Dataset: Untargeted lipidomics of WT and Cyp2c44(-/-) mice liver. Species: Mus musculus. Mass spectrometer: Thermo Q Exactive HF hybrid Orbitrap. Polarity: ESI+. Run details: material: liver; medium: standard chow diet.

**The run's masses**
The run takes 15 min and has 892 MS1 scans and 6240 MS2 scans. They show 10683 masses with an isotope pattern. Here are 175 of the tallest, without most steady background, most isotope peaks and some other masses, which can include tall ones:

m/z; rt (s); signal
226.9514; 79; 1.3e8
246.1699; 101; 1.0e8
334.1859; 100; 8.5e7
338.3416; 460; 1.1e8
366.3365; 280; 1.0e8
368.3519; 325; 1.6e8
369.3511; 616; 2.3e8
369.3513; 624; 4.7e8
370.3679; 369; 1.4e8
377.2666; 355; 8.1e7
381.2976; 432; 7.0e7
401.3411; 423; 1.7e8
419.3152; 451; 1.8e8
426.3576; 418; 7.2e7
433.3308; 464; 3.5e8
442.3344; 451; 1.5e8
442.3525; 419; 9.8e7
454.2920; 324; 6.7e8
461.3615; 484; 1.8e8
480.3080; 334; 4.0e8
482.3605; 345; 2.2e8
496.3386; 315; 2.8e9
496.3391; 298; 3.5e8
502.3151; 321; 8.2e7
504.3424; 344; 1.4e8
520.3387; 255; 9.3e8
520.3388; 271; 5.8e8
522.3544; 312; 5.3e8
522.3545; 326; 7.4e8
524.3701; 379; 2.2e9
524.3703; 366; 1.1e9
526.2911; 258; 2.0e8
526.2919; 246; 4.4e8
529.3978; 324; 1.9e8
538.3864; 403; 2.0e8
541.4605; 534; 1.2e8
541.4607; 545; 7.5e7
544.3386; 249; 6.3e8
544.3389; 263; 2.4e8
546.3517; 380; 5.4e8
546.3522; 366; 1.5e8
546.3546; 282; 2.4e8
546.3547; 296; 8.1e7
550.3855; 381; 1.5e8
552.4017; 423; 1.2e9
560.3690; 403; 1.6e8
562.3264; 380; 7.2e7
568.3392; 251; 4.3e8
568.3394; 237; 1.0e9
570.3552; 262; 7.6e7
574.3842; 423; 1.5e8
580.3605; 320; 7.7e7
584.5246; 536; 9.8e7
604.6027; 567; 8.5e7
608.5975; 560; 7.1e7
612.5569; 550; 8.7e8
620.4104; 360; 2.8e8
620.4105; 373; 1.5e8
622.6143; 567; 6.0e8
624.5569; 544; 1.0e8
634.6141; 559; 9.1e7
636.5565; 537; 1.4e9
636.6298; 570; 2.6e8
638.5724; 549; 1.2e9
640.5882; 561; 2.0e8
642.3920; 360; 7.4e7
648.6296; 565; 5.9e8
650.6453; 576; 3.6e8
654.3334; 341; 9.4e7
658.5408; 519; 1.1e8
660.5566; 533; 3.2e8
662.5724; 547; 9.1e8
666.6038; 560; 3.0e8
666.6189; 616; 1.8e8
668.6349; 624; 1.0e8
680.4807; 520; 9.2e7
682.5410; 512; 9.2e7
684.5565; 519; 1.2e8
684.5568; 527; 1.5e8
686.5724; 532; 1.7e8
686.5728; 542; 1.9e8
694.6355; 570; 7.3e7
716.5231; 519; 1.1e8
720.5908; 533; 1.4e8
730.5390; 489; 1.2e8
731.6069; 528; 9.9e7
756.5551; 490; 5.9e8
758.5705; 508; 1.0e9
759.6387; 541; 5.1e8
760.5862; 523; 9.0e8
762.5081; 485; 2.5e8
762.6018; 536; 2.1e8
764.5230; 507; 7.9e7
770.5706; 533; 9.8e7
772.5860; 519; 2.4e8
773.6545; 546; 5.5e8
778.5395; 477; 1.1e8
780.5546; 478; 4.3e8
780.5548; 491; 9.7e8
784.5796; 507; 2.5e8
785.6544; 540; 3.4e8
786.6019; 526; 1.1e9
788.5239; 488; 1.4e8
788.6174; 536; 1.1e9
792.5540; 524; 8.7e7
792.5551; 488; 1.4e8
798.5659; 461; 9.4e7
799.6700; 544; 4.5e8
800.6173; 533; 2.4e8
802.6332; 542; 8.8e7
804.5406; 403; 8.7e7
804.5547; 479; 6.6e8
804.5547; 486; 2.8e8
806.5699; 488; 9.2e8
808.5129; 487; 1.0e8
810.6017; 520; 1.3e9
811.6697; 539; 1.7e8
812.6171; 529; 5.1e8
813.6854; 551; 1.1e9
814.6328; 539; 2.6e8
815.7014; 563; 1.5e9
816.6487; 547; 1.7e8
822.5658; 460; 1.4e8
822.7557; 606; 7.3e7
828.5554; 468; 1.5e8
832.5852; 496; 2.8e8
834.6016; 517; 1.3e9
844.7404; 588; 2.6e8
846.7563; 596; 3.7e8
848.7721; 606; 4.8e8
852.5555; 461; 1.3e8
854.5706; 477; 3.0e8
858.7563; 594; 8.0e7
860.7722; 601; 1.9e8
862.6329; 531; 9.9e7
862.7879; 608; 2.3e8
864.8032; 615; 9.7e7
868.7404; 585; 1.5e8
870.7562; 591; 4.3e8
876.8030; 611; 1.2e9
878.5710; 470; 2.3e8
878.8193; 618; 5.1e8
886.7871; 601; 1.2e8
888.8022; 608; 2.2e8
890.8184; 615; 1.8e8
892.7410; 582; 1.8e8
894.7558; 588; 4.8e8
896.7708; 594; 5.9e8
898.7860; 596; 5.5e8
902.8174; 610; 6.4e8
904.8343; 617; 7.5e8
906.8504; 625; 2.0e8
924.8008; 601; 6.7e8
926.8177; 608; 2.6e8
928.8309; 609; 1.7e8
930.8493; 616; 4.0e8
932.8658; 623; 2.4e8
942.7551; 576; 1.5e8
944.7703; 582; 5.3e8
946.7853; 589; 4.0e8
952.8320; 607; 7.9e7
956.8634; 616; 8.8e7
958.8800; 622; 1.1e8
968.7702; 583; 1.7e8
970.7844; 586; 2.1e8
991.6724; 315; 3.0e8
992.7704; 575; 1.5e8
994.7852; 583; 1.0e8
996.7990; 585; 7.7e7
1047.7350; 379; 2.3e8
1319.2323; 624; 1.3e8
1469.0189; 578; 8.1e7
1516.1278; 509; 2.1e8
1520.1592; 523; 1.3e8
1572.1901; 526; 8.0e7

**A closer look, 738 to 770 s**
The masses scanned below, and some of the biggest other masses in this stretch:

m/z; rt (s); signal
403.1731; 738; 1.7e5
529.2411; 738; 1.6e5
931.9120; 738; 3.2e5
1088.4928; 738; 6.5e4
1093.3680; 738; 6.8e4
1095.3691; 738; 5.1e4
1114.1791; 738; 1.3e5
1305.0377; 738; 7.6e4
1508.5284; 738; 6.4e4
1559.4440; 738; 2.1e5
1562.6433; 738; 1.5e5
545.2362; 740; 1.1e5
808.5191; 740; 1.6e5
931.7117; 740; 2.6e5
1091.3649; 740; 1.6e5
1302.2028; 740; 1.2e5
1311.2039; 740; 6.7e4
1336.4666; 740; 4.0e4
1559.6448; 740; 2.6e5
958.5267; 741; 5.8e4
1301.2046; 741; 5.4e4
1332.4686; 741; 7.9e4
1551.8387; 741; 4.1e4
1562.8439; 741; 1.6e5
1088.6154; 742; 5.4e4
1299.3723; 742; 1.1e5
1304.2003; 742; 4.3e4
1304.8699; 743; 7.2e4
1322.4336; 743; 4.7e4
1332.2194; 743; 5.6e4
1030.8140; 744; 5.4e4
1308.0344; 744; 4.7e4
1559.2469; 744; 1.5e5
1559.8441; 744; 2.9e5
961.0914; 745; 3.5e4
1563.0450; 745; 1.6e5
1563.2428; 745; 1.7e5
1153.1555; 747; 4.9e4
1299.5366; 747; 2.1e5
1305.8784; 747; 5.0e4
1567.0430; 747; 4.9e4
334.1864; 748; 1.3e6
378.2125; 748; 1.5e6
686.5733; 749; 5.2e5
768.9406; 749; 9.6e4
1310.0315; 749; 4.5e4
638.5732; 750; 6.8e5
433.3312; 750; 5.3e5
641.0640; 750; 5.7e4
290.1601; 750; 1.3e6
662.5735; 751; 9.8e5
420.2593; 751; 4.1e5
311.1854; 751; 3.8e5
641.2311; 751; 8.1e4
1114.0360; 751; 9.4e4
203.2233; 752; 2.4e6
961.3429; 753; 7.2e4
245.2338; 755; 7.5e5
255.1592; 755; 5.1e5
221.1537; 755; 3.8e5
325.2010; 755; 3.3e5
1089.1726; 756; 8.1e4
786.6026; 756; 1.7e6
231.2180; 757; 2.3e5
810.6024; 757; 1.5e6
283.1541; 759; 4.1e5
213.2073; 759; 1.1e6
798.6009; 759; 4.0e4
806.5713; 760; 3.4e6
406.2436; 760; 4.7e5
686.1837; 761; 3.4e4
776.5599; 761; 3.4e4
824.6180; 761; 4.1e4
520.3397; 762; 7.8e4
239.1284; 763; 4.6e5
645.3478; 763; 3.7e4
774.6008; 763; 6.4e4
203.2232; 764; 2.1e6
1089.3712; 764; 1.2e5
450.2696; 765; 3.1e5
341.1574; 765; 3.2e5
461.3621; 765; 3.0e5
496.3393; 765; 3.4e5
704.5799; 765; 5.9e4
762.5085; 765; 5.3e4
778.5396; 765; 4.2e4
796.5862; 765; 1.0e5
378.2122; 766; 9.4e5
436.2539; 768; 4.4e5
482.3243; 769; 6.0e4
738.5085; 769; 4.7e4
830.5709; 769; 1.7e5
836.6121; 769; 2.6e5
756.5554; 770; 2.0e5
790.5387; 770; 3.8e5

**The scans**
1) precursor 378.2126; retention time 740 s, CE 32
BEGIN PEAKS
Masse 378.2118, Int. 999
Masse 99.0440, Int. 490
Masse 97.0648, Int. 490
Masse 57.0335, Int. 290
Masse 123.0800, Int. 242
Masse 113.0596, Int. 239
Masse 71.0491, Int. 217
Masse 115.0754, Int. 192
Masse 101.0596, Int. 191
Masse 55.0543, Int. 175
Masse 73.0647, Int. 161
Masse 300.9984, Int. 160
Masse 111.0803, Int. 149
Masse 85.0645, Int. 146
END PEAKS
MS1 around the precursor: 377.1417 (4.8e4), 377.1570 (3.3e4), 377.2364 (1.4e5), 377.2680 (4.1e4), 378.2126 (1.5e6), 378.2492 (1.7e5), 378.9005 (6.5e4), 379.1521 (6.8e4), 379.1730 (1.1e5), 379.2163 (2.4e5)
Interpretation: Likely formula C17H28O8 ([M+NH4]+, ion C17H32NO8+). A better scan would help confirm this.
Fragment ions: 55.0543 C4H7+; 57.0335 C3H5O+; 71.0491 C4H7O+; 73.0647 C4H9O+; 85.0645 C5H9O+; 97.0648 C6H9O+; 99.0440 C5H7O2+; 101.0596 C5H9O2+; 111.0803 C7H11O+; 113.0596 C6H9O2+; 115.0754 C6H11O2+; 378.2118 precursor

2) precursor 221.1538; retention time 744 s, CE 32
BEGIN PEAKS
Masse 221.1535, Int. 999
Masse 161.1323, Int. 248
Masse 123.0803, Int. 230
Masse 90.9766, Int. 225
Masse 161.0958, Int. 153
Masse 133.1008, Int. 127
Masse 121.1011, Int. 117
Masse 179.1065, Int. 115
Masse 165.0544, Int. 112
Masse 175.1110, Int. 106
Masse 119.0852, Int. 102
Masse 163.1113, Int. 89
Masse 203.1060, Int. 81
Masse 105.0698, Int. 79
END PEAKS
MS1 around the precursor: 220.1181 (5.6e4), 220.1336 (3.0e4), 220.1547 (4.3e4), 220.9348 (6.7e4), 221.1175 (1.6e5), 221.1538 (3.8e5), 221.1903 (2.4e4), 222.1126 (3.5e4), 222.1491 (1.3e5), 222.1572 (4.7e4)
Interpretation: Ion formula C14H21O2+; adduct and structure open.
Fragment ions: 105.0698 C8H9+; 119.0852 C9H11+; 133.1008 C10H13+ (loss of C4H8O2); 161.0958 C11H13O+ (loss of C3H8O); 161.1323 C12H17+ (loss of C2H4O2); 163.1113 C11H15O+ (loss of C3H6O); 175.1110 C12H15O+ (loss of C2H6O); 179.1065 C11H15O2+ (loss of C3H6); 221.1535 precursor

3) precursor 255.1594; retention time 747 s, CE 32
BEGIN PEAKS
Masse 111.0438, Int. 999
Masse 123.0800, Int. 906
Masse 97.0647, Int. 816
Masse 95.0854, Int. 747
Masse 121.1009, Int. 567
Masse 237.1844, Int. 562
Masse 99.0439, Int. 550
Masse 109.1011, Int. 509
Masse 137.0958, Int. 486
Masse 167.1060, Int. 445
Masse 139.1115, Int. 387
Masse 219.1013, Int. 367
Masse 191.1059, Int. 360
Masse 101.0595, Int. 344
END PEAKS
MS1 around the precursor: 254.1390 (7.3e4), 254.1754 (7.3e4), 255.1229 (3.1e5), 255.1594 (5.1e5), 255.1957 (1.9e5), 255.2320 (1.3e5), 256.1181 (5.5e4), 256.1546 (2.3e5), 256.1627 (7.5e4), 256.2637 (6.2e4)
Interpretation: Likely formula C14H22O4 ([M+H]+, ion C14H23O4+). The spectrum may be mixed.
Fragment ions: 95.0854 C7H11+; 97.0647 C6H9O+; 99.0439 C5H7O2+; 101.0595 C5H9O2+; 109.1011 C8H13+; 111.0438 C6H7O2+; 137.0958 C9H13O+; 139.1115 C9H15O+; 167.1060 C10H15O2+ (loss of C4H8O2); 191.1059 C12H15O2+

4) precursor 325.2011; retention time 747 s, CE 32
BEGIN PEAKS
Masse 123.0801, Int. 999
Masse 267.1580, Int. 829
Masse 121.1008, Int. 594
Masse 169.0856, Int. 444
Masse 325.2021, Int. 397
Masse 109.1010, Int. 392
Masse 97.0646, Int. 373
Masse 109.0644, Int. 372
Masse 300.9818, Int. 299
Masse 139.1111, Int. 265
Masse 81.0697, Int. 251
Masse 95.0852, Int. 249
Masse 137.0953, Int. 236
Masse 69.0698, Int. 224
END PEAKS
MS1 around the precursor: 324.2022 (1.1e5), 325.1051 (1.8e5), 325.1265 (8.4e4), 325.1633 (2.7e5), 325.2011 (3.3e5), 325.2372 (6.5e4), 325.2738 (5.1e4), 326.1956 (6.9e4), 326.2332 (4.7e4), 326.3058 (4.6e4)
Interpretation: Ion formula C18H29O5+; adduct and structure open.
Fragment ions: 69.0698 C5H9+; 81.0697 C6H9+; 95.0852 C7H11+; 97.0646 C6H9O+; 109.0644 C7H9O+; 109.1010 C8H13+; 137.0953 C9H13O+; 139.1111 C9H15O+; 169.0856 C9H13O3+; 267.1580 C15H23O4+ (loss of C3H6O); 325.2021 precursor

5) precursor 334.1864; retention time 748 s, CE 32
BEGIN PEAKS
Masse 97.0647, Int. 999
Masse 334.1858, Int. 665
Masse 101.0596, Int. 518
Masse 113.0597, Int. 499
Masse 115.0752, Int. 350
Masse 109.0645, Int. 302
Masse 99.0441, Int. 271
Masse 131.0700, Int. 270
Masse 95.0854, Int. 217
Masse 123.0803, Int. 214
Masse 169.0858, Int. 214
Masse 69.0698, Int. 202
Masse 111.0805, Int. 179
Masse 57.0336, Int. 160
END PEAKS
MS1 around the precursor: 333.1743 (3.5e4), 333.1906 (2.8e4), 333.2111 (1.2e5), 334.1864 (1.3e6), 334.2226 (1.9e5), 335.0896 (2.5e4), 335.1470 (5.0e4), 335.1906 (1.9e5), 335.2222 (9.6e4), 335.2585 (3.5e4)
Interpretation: Ion formula C15H28NO7+; adduct and structure open.
Fragment ions: 57.0336 C3H5O+; 69.0698 C5H9+; 95.0854 C7H11+; 97.0647 C6H9O+; 99.0441 C5H7O2+; 101.0596 C5H9O2+; 109.0645 C7H9O+; 111.0805 C7H11O+; 113.0597 C6H9O2+; 115.0752 C6H11O2+; 131.0700 C6H11O3+; 169.0858 C9H13O3+; 334.1858 precursor

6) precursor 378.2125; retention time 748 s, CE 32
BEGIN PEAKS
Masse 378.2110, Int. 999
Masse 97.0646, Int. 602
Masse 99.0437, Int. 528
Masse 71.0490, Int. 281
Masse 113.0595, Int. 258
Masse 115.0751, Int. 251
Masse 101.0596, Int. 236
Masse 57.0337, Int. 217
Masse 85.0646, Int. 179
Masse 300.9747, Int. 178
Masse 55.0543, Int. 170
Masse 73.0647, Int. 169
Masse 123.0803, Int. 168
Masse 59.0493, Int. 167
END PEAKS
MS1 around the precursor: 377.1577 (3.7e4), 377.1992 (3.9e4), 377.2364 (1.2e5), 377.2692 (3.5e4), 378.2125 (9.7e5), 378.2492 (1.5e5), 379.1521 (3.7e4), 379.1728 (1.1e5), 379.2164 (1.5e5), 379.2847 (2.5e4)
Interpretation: Ion formula probably C17H32NO8+.
Fragment ions: 55.0543 C4H7+; 57.0337 C3H5O+; 59.0493 C3H7O+; 71.0490 C4H7O+; 73.0647 C4H9O+; 85.0646 C5H9O+; 97.0646 C6H9O+; 99.0437 C5H7O2+; 101.0596 C5H9O2+; 113.0595 C6H9O2+; 115.0751 C6H11O2+; 378.2110 precursor

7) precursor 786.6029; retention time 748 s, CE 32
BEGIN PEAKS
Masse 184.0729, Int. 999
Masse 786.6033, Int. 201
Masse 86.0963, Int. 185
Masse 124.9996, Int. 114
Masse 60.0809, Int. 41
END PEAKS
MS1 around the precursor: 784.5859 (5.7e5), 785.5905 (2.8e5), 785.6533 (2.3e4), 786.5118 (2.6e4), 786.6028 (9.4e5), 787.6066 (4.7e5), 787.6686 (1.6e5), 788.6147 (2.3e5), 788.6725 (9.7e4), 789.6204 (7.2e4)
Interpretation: Level 3: PC 36:2 | C44H84NO8P | [M+H]+.
Fragment ions: 60.0809 C3H10N+; 86.0963 C5H12N+; 124.9996 C2H6O4P+; 184.0729 C5H15NO4P+; 786.6033 precursor

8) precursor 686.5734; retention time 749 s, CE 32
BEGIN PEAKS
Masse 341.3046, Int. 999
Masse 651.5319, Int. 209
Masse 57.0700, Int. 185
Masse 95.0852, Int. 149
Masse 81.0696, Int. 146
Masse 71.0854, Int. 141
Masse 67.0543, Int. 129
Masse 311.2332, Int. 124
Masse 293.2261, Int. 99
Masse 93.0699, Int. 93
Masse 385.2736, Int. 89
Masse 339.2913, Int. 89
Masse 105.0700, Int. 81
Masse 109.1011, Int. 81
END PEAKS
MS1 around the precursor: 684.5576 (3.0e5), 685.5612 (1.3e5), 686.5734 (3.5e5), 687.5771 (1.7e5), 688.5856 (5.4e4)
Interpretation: Fragments are those of a diacylglycerol. Mass fits DG 18:0_22:6, C43H72O5, as [M+NH4]+.
Fragment ions: 57.0700 C4H9+; 67.0543 C5H7+; 71.0854 C5H11+; 81.0696 C6H9+; 93.0699 C7H9+; 95.0852 C7H11+; 105.0700 C8H9+; 109.1011 C8H13+; 293.2261 C22H29+; 341.3046 C21H41O3+; 385.2736 C25H37O3+; 651.5319 C43H71O4+ (loss of H2O + NH3)

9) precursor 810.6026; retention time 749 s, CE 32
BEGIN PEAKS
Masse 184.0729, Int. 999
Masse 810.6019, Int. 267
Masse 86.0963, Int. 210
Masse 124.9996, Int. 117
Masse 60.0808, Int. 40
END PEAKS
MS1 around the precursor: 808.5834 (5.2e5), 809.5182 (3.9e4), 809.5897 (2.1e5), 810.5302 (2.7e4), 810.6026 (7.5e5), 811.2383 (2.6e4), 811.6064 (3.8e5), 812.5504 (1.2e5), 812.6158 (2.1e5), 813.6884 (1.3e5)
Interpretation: Level 3: PC 38:4 | C46H84NO8P | [M+H]+. Sum composition; the individual chains are not resolved.
Fragment ions: 60.0808 C3H10N+; 86.0963 C5H12N+; 124.9996 C2H6O4P+; 184.0729 C5H15NO4P+; 810.6019 precursor

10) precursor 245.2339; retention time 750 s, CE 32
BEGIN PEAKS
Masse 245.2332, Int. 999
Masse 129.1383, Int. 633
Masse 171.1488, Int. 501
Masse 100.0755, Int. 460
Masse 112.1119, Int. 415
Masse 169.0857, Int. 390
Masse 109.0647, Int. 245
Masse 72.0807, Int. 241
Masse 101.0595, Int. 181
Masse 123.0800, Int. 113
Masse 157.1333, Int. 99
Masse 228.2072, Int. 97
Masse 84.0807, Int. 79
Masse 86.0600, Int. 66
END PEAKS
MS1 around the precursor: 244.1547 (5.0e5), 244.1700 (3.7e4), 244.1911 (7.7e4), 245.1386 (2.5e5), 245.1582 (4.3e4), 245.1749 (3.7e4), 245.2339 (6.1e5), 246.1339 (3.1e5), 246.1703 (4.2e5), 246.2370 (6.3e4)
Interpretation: Tentative: N1-acetylspermine (C12H28N4O, [M+H]+), NCCCNCCCCNCCCNC(C)=O, or a close isomer.
Fragment ions: 72.0807 C4H10N+; 84.0807 C5H10N+; 100.0755 C5H10NO+; 112.1119 C7H14N+; 129.1383 C7H17N2+; 171.1488 C9H19N2O+ (loss of C3H10N2); 245.2332 precursor

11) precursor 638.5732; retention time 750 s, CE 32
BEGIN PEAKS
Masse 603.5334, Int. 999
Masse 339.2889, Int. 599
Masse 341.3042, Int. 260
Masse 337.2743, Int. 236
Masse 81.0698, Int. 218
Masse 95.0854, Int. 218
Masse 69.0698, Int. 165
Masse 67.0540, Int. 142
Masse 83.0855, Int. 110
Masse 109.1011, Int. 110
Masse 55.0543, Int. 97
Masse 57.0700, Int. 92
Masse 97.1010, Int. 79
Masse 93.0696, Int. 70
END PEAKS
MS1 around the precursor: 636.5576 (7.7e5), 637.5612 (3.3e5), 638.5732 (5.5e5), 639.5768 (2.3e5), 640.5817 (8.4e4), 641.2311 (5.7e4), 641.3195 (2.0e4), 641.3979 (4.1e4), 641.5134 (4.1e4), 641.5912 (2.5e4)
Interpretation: Lipid: DG 36:2 (C39H72O5, [M+NH4]+).
Fragment ions: 55.0543 C4H7+; 57.0700 C4H9+; 67.0540 C5H7+; 69.0698 C5H9+; 81.0698 C6H9+; 83.0855 C6H11+; 93.0696 C7H9+; 95.0854 C7H11+; 97.1010 C7H13+; 109.1011 C8H13+; 337.2743 C21H37O3+; 339.2889 C21H39O3+; 341.3042 C21H41O3+; 603.5334 C39H71O4+ (loss of H2O + NH3)

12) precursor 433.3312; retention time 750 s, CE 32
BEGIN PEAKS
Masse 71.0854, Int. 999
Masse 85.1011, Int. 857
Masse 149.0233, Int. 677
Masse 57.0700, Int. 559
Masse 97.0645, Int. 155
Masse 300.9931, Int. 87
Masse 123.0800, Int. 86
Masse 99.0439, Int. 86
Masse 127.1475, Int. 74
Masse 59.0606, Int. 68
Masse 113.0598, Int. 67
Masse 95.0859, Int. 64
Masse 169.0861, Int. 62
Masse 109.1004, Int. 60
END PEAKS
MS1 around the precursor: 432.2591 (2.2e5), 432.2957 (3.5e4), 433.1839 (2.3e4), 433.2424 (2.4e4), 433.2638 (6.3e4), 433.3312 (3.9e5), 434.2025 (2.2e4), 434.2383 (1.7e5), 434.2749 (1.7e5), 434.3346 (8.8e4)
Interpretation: Likely formula C27H44O4 ([M+H]+, ion C27H45O4+).
Fragment ions: 57.0700 C4H9+; 71.0854 C5H11+; 85.1011 C6H13+; 95.0859 C7H11+; 97.0645 C6H9O+; 99.0439 C5H7O2+; 109.1004 C8H13+; 113.0598 C6H9O2+; 127.1475 C9H19+; 149.0233 C8H5O3+; 169.0861 C9H13O3+
Structure candidates for C27H44O4 [M+H]+, most likely first: CC(C)CCCCCCCOC(=O)c1ccccc1C(=O)OCCCCCCC(C)C (0.14); 2-O-decyl 1-O-nonyl benzene-1,2-dicarboxylate, CCCCCCCCCCOC(=O)c1ccccc1C(=O)OCCCCCCCCC (0.09); not listed (0.77)

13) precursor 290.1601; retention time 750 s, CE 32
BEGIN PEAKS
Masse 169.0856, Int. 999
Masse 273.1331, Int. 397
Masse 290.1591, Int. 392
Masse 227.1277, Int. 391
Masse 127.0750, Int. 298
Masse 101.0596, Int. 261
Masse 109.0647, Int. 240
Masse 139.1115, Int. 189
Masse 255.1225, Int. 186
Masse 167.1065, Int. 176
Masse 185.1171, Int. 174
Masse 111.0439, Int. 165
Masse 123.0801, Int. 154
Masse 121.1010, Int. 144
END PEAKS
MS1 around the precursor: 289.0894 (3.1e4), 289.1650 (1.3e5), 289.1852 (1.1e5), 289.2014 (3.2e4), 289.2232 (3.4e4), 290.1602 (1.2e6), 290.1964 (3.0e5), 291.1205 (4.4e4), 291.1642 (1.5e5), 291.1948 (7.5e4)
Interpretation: Ion formula C13H24NO6+; adduct and structure open.
Fragment ions: 101.0596 C5H9O2+; 109.0647 C7H9O+; 111.0439 C6H7O2+; 127.0750 C7H11O2+; 139.1115 C9H15O+; 167.1065 C10H15O2+; 169.0856 C9H13O3+; 185.1171 C10H17O3+; 227.1277 C12H19O4+ (loss of CH5NO2); 255.1225 C13H19O5+ (loss of H2O + NH3); 273.1331 C13H21O6+ (loss of NH3); 290.1591 precursor

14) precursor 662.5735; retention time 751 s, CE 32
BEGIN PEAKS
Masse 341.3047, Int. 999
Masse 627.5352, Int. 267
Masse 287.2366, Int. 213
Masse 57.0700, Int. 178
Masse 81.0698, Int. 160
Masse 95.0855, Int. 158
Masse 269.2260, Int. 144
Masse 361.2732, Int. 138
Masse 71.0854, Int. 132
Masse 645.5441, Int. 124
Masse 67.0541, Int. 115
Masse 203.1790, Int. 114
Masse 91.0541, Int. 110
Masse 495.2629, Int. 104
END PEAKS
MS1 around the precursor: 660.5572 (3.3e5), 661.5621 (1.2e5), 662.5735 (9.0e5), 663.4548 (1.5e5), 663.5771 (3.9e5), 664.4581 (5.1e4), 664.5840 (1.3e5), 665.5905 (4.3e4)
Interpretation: DG 18:0_20:4, C41H72O5, [M+NH4]+; diacylglycerol by its class-specific fragments.
Fragment ions: 57.0700 C4H9+; 67.0541 C5H7+; 71.0854 C5H11+; 81.0698 C6H9+; 91.0541 C7H7+; 95.0855 C7H11+; 203.1790 C15H23+; 269.2260 C20H29+; 287.2366 C20H31O+; 341.3047 C21H41O3+; 361.2732 C23H37O3+; 627.5352 C41H71O4+ (loss of H2O + NH3); 645.5441 C41H73O5+ (loss of NH3)

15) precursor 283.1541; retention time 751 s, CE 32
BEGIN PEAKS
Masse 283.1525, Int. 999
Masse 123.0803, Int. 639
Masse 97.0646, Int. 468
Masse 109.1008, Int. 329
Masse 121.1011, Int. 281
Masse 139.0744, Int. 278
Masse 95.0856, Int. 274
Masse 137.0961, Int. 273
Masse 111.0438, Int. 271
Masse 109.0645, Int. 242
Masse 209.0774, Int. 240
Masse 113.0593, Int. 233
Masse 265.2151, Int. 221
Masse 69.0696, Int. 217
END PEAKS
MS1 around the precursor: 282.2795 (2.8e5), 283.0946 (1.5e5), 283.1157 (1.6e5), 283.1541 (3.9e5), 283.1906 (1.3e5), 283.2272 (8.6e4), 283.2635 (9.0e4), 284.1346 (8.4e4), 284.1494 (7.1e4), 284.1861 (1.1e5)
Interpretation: Likely formula C15H22O5 ([M+H]+, ion C15H23O5+). The spectrum may be mixed.
Fragment ions: 69.0696 C5H9+; 95.0856 C7H11+; 97.0646 C6H9O+; 109.0645 C7H9O+; 109.1008 C8H13+; 111.0438 C6H7O2+; 113.0593 C6H9O2+; 137.0961 C9H13O+; 139.0744 C8H11O2+; 283.1525 precursor
Structure candidates for C15H22O5 [M+H]+, most likely first: artemisinin, CC1CCC2C(C)C(=O)OC3OC4(C)CCC1C32OO4 (0.29); CC(C=CC1(O)C2(C)COC1(C)CC(O)C2)=CC(=O)O (0.09); CC1CCC23OOC(C)(O2)C2OC3(C1)C(C)C(=O)C2C (0.05); not listed (0.57)

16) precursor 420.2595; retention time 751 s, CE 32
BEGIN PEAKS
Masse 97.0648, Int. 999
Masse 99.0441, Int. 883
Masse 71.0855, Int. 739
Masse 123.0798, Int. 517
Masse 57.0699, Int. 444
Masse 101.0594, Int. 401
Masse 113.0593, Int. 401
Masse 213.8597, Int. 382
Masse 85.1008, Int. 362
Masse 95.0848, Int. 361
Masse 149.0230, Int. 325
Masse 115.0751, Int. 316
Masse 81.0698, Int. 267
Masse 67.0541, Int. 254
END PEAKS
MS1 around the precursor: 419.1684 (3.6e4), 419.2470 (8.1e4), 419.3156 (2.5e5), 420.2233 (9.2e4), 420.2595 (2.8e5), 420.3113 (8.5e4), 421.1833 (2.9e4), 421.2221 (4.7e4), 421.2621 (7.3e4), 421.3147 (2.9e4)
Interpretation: Likely formula C20H34O8 ([M+NH4]+, ion C20H38NO8+).
Fragment ions: 57.0699 C4H9+; 67.0541 C5H7+; 71.0855 C5H11+; 81.0698 C6H9+; 85.1008 C6H13+; 95.0848 C7H11+; 97.0648 C6H9O+; 99.0441 C5H7O2+; 101.0594 C5H9O2+; 113.0593 C6H9O2+; 115.0751 C6H11O2+; 149.0230 C8H5O3+

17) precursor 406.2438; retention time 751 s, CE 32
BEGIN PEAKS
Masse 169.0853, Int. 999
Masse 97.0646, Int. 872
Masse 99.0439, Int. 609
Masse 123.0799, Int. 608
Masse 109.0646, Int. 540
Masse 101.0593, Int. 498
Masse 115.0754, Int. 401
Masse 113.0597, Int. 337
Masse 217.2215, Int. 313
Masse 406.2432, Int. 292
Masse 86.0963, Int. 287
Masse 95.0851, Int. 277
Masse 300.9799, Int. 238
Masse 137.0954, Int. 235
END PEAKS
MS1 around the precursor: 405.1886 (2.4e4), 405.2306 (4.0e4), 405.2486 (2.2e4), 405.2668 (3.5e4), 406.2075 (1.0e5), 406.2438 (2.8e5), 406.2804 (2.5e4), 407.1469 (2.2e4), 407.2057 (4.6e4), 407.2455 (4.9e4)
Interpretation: Ion formula C19H36NO8+; adduct and structure open.
Fragment ions: 95.0851 C7H11+; 97.0646 C6H9O+; 99.0439 C5H7O2+; 101.0593 C5H9O2+; 109.0646 C7H9O+; 113.0597 C6H9O2+; 115.0754 C6H11O2+; 137.0954 C9H13O+; 169.0853 C9H13O3+; 406.2432 precursor

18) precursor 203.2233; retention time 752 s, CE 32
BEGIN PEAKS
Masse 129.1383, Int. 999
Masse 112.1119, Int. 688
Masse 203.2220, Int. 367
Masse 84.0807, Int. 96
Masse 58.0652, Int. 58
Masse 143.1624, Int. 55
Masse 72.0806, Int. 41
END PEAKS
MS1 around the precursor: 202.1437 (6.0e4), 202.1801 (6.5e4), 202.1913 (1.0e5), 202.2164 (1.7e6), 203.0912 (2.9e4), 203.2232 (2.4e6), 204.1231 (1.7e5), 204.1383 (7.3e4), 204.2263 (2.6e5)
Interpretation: Likely formula C10H26N4 ([M+H]+, ion C10H27N4+).
Fragment ions: 58.0652 C3H8N+; 72.0806 C4H10N+; 84.0807 C5H10N+; 129.1383 C7H17N2+ (loss of C3H10N2); 203.2220 precursor

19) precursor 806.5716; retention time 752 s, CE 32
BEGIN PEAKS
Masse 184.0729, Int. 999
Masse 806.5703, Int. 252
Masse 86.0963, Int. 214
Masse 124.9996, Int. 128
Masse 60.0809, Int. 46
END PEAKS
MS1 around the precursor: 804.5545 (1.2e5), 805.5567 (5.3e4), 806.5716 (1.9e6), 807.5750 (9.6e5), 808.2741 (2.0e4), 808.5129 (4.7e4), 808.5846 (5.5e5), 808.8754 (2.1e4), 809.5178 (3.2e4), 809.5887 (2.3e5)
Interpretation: [M+H]+ of PC 38:6, C46H80NO8P (rule-based lipid annotation).
Fragment ions: 60.0809 C3H10N+; 86.0963 C5H12N+; 124.9996 C2H6O4P+; 184.0729 C5H15NO4P+; 806.5703 precursor

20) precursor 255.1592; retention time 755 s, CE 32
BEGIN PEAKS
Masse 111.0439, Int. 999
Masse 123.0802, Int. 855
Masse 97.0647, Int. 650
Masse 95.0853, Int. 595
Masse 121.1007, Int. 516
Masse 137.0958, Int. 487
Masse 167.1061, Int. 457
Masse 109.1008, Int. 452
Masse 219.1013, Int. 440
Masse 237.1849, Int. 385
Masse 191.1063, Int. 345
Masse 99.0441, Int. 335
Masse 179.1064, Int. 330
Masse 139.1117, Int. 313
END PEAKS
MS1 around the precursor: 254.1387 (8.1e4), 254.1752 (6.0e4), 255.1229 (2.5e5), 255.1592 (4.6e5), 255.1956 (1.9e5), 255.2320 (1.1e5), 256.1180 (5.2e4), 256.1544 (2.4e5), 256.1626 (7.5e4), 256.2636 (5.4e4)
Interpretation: Likely formula C14H22O4 ([M+H]+, ion C14H23O4+). The spectrum may be mixed.
Fragment ions: 95.0853 C7H11+; 97.0647 C6H9O+; 99.0441 C5H7O2+; 109.1008 C8H13+; 111.0439 C6H7O2+; 137.0958 C9H13O+; 139.1117 C9H15O+; 167.1061 C10H15O2+ (loss of C4H8O2); 179.1064 C11H15O2+ (loss of C3H8O2); 191.1063 C12H15O2+

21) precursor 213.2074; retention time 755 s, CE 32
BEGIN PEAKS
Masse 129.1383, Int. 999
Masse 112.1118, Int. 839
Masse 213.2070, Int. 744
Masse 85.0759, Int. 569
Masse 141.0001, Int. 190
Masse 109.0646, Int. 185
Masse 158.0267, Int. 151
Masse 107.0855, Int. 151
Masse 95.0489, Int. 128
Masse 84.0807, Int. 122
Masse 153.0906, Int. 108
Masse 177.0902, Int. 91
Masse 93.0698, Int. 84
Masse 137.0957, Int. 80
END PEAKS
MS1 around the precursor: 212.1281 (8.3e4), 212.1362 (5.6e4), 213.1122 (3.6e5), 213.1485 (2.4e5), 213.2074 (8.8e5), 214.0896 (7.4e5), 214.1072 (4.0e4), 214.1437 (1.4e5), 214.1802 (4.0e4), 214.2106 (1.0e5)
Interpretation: Ion formula probably C11H25N4+.
Fragment ions: 84.0807 C5H10N+; 85.0759 C4H9N2+; 93.0698 C7H9+; 107.0855 C8H11+; 112.1118 C7H14N+; 129.1383 C7H17N2+ (loss of C4H8N2); 213.2070 precursor

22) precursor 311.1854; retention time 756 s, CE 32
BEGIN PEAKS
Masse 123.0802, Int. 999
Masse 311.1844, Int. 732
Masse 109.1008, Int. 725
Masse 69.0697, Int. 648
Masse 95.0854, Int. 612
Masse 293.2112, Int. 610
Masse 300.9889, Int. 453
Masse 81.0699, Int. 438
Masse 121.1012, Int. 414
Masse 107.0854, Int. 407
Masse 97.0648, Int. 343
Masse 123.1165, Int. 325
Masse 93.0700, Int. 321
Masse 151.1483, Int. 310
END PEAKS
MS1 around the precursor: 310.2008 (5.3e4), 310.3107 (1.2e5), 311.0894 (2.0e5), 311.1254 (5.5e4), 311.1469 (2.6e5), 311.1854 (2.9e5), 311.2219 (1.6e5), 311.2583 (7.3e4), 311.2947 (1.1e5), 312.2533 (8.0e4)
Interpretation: Ion formula probably C17H27O5+. A better scan would help confirm this. The spectrum may be mixed.
Fragment ions: 69.0697 C5H9+; 81.0699 C6H9+; 93.0700 C7H9+; 95.0854 C7H11+; 97.0648 C6H9O+; 107.0854 C8H11+; 109.1008 C8H13+; 151.1483 C11H19+; 311.1844 precursor
Structure candidates for C17H26O5 [M+H]+, most likely first: Botrydial, CC(=O)OC1CC(C)C(C=O)C2(O)C1C(C)(C)CC2(C)C=O (0.15); not listed (0.85)

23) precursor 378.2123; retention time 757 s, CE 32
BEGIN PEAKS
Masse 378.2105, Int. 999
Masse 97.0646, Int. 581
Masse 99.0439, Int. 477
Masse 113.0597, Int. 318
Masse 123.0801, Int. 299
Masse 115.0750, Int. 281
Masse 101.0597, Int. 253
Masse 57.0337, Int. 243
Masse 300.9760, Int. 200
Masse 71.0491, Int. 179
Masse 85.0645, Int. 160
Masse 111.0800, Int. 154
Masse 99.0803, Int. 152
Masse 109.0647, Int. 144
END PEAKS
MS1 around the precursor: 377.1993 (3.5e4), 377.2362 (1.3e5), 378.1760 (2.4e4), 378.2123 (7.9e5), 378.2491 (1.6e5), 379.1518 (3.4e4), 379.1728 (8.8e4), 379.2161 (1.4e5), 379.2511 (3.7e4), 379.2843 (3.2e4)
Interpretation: Likely formula C17H28O8 ([M+NH4]+, ion C17H32NO8+).
Fragment ions: 57.0337 C3H5O+; 71.0491 C4H7O+; 85.0645 C5H9O+; 97.0646 C6H9O+; 99.0439 C5H7O2+; 99.0803 C6H11O+; 101.0597 C5H9O2+; 109.0647 C7H9O+; 111.0800 C7H11O+; 113.0597 C6H9O2+; 115.0750 C6H11O2+; 378.2105 precursor

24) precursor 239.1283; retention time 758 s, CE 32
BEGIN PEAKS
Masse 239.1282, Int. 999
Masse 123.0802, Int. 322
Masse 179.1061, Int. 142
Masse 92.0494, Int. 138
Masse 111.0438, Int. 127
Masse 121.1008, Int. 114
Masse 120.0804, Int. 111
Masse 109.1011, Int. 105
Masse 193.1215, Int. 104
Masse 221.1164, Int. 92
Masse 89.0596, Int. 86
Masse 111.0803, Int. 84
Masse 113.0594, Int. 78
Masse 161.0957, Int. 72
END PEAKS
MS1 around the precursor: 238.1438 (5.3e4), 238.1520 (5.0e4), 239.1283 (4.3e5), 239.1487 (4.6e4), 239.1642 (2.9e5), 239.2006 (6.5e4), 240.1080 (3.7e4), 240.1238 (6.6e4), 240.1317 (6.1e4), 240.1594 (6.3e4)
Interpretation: Mass differences fit CH2O2 to 193.1215, C2H4O2 to 179.1061. Small ions: 120.0804 C8H10N+, 109.1011 C8H13+, 92.0494 C6H6N+, 89.0596 C4H9O2+. Often a marker: 120.0804 (phenylalanine immonium), 89.0596 (polyethylene glycol unit); isomers are possible. No formula scored well. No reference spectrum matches. The spectrum may be mixed.

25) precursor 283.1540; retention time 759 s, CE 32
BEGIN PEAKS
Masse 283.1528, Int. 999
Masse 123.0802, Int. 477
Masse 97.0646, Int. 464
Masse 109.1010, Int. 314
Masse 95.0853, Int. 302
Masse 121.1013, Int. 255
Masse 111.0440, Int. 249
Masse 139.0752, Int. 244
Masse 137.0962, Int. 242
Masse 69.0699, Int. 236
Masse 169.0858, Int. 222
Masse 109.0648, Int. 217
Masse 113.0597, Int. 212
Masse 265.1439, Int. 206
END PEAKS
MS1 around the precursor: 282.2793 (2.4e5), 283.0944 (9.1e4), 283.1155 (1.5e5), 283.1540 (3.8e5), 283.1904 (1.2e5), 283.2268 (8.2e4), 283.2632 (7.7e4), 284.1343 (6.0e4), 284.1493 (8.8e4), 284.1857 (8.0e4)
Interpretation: Likely formula C15H22O5 ([M+H]+, ion C15H23O5+). The spectrum may be mixed.
Fragment ions: 69.0699 C5H9+; 95.0853 C7H11+; 97.0646 C6H9O+; 109.0648 C7H9O+; 109.1010 C8H13+; 111.0440 C6H7O2+; 113.0597 C6H9O2+; 137.0962 C9H13O+; 139.0752 C8H11O2+; 169.0858 C9H13O3+; 265.1439 C15H21O4+ (loss of H2O); 283.1528 precursor
Structure candidates for C15H22O5 [M+H]+, most likely first: artemisinin, CC1CCC2C(C)C(=O)OC3OC4(C)CCC1C32OO4 (0.29); CC(C=CC1(O)C2(C)COC1(C)CC(O)C2)=CC(=O)O (0.09); CC1CCC23OOC(C)(O2)C2OC3(C1)C(C)C(=O)C2C (0.05); not listed (0.57)

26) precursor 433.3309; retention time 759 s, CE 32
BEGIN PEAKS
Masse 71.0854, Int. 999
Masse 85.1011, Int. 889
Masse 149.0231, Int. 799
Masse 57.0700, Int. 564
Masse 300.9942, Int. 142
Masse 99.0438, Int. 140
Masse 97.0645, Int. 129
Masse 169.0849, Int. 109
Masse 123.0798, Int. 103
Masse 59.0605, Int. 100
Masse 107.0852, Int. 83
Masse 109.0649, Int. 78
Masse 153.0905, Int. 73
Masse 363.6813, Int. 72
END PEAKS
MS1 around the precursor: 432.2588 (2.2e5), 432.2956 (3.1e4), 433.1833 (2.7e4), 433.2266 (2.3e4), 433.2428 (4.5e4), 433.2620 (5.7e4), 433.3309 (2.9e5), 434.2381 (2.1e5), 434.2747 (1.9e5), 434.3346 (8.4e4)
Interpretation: Tentatively CCCCCCCCCCOC(=O)c1ccccc1C(=O)OCCC(C)CC(C)(C)C or a related isomer (C27H44O4, [M+H]+).
Fragment ions: 57.0700 C4H9+; 71.0854 C5H11+; 85.1011 C6H13+; 97.0645 C6H9O+; 99.0438 C5H7O2+; 107.0852 C8H11+; 109.0649 C7H9O+; 149.0231 C8H5O3+; 153.0905 C9H13O2+; 169.0849 C9H13O3+

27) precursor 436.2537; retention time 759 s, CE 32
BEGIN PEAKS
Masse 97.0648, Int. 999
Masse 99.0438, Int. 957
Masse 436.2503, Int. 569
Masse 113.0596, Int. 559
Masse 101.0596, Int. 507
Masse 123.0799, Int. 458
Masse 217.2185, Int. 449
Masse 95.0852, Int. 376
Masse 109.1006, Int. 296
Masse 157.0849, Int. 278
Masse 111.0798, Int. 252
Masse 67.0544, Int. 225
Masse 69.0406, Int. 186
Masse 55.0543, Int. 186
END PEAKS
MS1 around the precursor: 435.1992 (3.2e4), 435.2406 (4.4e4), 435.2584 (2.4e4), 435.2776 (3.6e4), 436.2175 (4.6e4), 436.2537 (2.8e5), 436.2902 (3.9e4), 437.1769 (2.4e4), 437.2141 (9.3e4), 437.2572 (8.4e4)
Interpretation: Likely formula C20H34O9 ([M+NH4]+, ion C20H38NO9+). A better scan would help confirm this.
Fragment ions: 55.0543 C4H7+; 67.0544 C5H7+; 95.0852 C7H11+; 97.0648 C6H9O+; 99.0438 C5H7O2+; 101.0596 C5H9O2+; 109.1006 C8H13+; 111.0798 C7H11O+; 113.0596 C6H9O2+; 157.0849 C8H13O3+; 436.2503 precursor

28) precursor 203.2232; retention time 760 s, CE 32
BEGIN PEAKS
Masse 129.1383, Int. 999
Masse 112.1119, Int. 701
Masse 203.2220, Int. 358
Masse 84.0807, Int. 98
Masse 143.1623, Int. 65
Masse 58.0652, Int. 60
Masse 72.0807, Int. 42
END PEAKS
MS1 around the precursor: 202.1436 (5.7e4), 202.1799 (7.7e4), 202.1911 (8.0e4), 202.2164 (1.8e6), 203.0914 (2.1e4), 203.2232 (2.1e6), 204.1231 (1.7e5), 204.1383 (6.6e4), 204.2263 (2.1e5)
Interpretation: Likely formula C10H26N4 ([M+H]+, ion C10H27N4+).
Fragment ions: 58.0652 C3H8N+; 72.0807 C4H10N+; 84.0807 C5H10N+; 129.1383 C7H17N2+ (loss of C3H10N2); 203.2220 precursor

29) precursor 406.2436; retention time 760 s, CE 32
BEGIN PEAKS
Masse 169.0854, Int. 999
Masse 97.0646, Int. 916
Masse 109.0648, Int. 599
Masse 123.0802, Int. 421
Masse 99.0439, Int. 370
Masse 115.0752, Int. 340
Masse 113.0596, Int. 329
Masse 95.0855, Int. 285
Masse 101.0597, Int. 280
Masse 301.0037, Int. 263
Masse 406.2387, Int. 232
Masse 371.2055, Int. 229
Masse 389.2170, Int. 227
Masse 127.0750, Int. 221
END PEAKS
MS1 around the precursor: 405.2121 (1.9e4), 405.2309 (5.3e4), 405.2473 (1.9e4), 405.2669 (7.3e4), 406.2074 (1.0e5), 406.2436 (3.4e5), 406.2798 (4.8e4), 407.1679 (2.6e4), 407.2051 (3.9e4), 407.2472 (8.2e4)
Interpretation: Likely formula C19H32O8 ([M+NH4]+, ion C19H36NO8+).
Fragment ions: 95.0855 C7H11+; 97.0646 C6H9O+; 99.0439 C5H7O2+; 101.0597 C5H9O2+; 109.0648 C7H9O+; 113.0596 C6H9O2+; 115.0752 C6H11O2+; 127.0750 C7H11O2+; 169.0854 C9H13O3+; 371.2055 C19H31O7+ (loss of H2O + NH3); 389.2170 C19H33O8+ (loss of NH3); 406.2387 precursor

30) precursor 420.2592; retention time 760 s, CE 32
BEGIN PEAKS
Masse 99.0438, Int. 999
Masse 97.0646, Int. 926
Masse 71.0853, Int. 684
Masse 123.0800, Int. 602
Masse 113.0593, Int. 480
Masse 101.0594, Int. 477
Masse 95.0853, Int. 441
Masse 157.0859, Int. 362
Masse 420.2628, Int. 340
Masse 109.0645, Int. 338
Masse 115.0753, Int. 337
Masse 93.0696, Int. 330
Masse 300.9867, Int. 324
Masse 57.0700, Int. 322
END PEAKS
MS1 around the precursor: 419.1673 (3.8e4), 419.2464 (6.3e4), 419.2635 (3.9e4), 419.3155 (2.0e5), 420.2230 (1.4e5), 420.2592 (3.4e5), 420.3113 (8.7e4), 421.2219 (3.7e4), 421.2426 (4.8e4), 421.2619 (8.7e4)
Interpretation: Ion formula probably C20H38NO8+.
Fragment ions: 57.0700 C4H9+; 71.0853 C5H11+; 93.0696 C7H9+; 95.0853 C7H11+; 97.0646 C6H9O+; 99.0438 C5H7O2+; 101.0594 C5H9O2+; 109.0645 C7H9O+; 113.0593 C6H9O2+; 115.0753 C6H11O2+; 157.0859 C8H13O3+; 420.2628 precursor

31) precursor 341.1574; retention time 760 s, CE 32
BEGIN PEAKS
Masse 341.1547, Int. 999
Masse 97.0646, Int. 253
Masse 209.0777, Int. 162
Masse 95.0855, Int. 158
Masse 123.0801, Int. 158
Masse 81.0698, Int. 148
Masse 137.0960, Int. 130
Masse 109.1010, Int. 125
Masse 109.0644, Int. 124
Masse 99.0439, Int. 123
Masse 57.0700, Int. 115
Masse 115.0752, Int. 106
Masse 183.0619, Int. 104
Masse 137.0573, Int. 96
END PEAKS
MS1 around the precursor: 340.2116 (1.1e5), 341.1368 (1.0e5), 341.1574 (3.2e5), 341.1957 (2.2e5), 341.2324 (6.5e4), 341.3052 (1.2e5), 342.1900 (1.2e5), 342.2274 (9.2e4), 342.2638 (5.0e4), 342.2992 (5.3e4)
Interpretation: Likely formula C15H26O7 ([M+Na]+, ion C15H26NaO7+). A better scan would help confirm this. The spectrum may be mixed.
Fragment ions: 57.0700 C4H9+; 81.0698 C6H9+; 95.0855 C7H11+; 97.0646 C6H9O+; 99.0439 C5H7O2+; 109.0644 C7H9O+; 109.1010 C8H13+; 115.0752 C6H11O2+; 137.0573 C6H10NaO2+; 137.0960 C9H13O+; 183.0619 C7H12NaO4+; 209.0777 C9H14NaO4+; 341.1547 precursor

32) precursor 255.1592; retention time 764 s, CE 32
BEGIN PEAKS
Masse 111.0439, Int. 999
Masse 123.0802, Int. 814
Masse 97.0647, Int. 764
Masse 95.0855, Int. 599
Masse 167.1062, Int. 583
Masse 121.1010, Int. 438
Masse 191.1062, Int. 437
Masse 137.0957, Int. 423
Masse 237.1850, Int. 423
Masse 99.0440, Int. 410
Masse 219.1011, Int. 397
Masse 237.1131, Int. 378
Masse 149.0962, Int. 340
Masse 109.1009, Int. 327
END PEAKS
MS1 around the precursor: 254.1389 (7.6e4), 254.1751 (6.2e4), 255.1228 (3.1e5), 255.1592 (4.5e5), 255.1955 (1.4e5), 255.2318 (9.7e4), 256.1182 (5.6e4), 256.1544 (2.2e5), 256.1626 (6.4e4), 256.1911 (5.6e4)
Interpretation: Likely formula C14H22O4 ([M+H]+, ion C14H23O4+). The spectrum may be mixed.
Fragment ions: 95.0855 C7H11+; 97.0647 C6H9O+; 99.0440 C5H7O2+; 109.1009 C8H13+; 111.0439 C6H7O2+; 137.0957 C9H13O+; 149.0962 C10H13O+; 167.1062 C10H15O2+ (loss of C4H8O2); 191.1062 C12H15O2+

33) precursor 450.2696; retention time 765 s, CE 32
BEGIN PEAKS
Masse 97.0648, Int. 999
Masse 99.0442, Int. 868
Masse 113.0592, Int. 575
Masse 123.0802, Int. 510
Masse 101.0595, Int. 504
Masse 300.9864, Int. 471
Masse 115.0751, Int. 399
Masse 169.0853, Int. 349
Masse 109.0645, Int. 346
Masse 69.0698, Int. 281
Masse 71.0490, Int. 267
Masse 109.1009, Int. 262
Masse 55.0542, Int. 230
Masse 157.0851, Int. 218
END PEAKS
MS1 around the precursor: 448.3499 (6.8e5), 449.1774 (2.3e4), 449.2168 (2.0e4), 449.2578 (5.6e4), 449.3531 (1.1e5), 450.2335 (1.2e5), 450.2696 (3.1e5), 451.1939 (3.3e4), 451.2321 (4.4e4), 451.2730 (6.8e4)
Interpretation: Likely formula C21H36O9 ([M+NH4]+, ion C21H40NO9+).
Fragment ions: 55.0542 C4H7+; 69.0698 C5H9+; 71.0490 C4H7O+; 97.0648 C6H9O+; 99.0442 C5H7O2+; 101.0595 C5H9O2+; 109.0645 C7H9O+; 109.1009 C8H13+; 113.0592 C6H9O2+; 115.0751 C6H11O2+; 157.0851 C8H13O3+; 169.0853 C9H13O3+

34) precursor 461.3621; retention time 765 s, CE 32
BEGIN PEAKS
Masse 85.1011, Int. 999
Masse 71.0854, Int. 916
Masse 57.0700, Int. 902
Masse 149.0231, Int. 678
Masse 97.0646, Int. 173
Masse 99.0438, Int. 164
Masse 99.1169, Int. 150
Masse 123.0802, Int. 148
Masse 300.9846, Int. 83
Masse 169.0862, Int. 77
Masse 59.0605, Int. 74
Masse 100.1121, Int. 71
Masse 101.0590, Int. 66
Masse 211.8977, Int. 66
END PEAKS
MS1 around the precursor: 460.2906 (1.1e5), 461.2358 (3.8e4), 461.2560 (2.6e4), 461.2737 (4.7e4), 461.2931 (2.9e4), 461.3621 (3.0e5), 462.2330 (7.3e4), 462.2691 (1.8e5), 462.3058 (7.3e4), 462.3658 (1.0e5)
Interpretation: Tentatively CC(C)CCCCCCCCOC(=O)c1ccccc1C(=O)OCCCCCCCC(C)C or a related isomer (C29H48O4, [M+H]+).
Fragment ions: 57.0700 C4H9+; 71.0854 C5H11+; 85.1011 C6H13+; 97.0646 C6H9O+; 99.0438 C5H7O2+; 99.1169 C7H15+; 101.0590 C5H9O2+; 149.0231 C8H5O3+; 169.0862 C9H13O3+
Structure candidates for C29H48O4 [M+H]+, most likely first: CC(C)CCCCCCCCOC(=O)c1ccccc1C(=O)OCCCCCCCC(C)C (0.09); 1-O-decyl 2-O-undecyl benzene-1,2-dicarboxylate, CCCCCCCCCCCOC(=O)c1ccccc1C(=O)OCCCCCCCCCC (0.08); CC(C)CCCCCCCCCCOC(=O)c1ccccc1C(=O)OCCCCCC(C)C (0.05); 1-O-decyl 2-O-(9-methyldecyl) benzene-1,2-dicarboxylate, CCCCCCCCCCOC(=O)c1ccccc1C(=O)OCCCCCCCCC(C)C (0.04); 2-O-(8-methylnonyl) 1-O-undecyl benzene-1,2-dicarboxylate, CCCCCCCCCCCOC(=O)c1ccccc1C(=O)OCCCCCCCC(C)C (0.03); not listed (0.71)

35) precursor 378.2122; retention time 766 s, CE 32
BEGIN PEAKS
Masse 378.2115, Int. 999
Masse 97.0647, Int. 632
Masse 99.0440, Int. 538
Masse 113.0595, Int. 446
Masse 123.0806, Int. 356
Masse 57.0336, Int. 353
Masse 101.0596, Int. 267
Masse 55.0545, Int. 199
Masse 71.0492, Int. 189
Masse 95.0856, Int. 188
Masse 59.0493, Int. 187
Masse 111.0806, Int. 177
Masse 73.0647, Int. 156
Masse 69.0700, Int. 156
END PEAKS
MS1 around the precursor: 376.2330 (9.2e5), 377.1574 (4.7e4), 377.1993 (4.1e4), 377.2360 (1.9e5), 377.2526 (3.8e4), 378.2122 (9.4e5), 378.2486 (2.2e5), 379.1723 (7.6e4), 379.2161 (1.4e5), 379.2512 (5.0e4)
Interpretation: Likely formula C17H28O8 ([M+NH4]+, ion C17H32NO8+).
Fragment ions: 55.0545 C4H7+; 57.0336 C3H5O+; 59.0493 C3H7O+; 69.0700 C5H9+; 71.0492 C4H7O+; 73.0647 C4H9O+; 95.0856 C7H11+; 97.0647 C6H9O+; 99.0440 C5H7O2+; 101.0596 C5H9O2+; 111.0806 C7H11O+; 113.0595 C6H9O2+; 378.2115 precursor

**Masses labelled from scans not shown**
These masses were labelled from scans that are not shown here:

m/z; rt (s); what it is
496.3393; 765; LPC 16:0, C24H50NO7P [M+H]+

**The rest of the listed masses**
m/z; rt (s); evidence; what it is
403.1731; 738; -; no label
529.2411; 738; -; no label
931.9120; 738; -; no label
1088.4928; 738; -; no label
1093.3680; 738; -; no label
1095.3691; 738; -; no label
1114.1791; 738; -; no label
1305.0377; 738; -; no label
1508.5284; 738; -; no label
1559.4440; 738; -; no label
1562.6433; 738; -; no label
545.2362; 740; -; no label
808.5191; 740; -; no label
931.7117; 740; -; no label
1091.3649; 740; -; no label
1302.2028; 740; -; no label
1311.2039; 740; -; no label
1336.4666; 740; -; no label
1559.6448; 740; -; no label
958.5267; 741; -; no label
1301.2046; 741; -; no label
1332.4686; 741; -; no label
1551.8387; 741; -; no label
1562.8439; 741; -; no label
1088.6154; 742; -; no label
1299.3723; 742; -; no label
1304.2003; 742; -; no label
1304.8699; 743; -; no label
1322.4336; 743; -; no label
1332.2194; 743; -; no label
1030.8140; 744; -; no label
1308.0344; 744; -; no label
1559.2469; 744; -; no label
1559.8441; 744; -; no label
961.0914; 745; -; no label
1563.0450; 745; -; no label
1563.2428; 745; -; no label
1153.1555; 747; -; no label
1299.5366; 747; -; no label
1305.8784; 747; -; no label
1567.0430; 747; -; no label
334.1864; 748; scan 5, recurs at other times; C15H28NO7+ (perhaps background, or a peak's tail)
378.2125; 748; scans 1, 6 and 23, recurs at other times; probably C17H28O8 [M+NH4]+ (perhaps background, or a peak's tail)
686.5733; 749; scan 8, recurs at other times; DG 18:0_22:6, C43H72O5 [M+NH4]+ (perhaps background, or a peak's tail)
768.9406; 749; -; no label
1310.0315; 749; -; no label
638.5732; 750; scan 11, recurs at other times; DG 36:2, C39H72O5 [M+NH4]+ (perhaps background, or a peak's tail)
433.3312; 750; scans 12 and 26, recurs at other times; tentatively CCCCCCCCCCOC(=O)c1ccccc1C(=O)OCCC(C)CC(C)(C)C or an isomer, C27H44O4 [M+H]+, usually a lab contaminant (perhaps background, or a peak's tail)
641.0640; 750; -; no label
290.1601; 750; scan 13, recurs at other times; C13H24NO6+ (perhaps background, or a peak's tail)
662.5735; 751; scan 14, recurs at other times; DG 18:0_20:4, C41H72O5 [M+NH4]+ (perhaps background, or a peak's tail)
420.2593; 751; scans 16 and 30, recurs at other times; probably C20H34O8 [M+NH4]+ (perhaps background, or a peak's tail)
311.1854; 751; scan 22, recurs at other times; tentatively C17H27O5+ (the spectrum may be mixed) (perhaps background, or a peak's tail)
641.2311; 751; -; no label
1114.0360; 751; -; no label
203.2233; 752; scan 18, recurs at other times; probably C10H26N4 [M+H]+ (perhaps background, or a peak's tail)
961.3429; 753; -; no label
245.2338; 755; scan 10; tentatively N1-acetylspermine or an isomer, C12H28N4O [M+H]+
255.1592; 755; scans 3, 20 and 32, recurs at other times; probably C14H22O4 [M+H]+ (the spectrum may be mixed) (perhaps background, or a peak's tail)
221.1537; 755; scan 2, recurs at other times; C14H21O2+ (perhaps background, or a peak's tail)
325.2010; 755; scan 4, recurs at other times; C18H29O5+ (perhaps background, or a peak's tail)
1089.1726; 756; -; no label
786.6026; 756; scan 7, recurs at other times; PC 36:2, C44H84NO8P [M+H]+ (perhaps background, or a peak's tail)
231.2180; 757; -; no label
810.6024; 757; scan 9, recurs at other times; PC 38:4, C46H84NO8P [M+H]+ (perhaps background, or a peak's tail)
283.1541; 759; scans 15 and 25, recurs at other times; probably C15H22O5 [M+H]+ (the spectrum may be mixed) (perhaps background, or a peak's tail)
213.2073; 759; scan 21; tentatively C11H25N4+
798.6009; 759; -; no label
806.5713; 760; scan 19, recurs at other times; PC 38:6, C46H80NO8P [M+H]+ (perhaps background, or a peak's tail)
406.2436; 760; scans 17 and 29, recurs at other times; probably C19H32O8 [M+NH4]+ (perhaps background, or a peak's tail)
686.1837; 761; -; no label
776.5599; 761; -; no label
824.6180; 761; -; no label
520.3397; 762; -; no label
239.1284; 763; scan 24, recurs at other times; no label (perhaps background, or a peak's tail)
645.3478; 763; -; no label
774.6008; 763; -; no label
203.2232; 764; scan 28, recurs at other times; probably C10H26N4 [M+H]+ (perhaps background, or a peak's tail)
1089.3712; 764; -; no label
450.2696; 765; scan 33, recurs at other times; probably C21H36O9 [M+NH4]+ (perhaps background, or a peak's tail)
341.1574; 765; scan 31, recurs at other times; probably C15H26O7 [M+Na]+ (the spectrum may be mixed) (perhaps background, or a peak's tail)
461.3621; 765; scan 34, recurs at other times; tentatively CC(C)CCCCCCCCOC(=O)c1ccccc1C(=O)OCCCCCCCC(C)C or an isomer, C29H48O4 [M+H]+, usually a lab contaminant (perhaps background, or a peak's tail)
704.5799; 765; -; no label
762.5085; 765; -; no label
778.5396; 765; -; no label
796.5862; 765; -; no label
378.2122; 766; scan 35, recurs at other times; probably C17H28O8 [M+NH4]+ (perhaps background, or a peak's tail)
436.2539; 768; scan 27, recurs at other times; probably C20H34O9 [M+NH4]+ (perhaps background, or a peak's tail)
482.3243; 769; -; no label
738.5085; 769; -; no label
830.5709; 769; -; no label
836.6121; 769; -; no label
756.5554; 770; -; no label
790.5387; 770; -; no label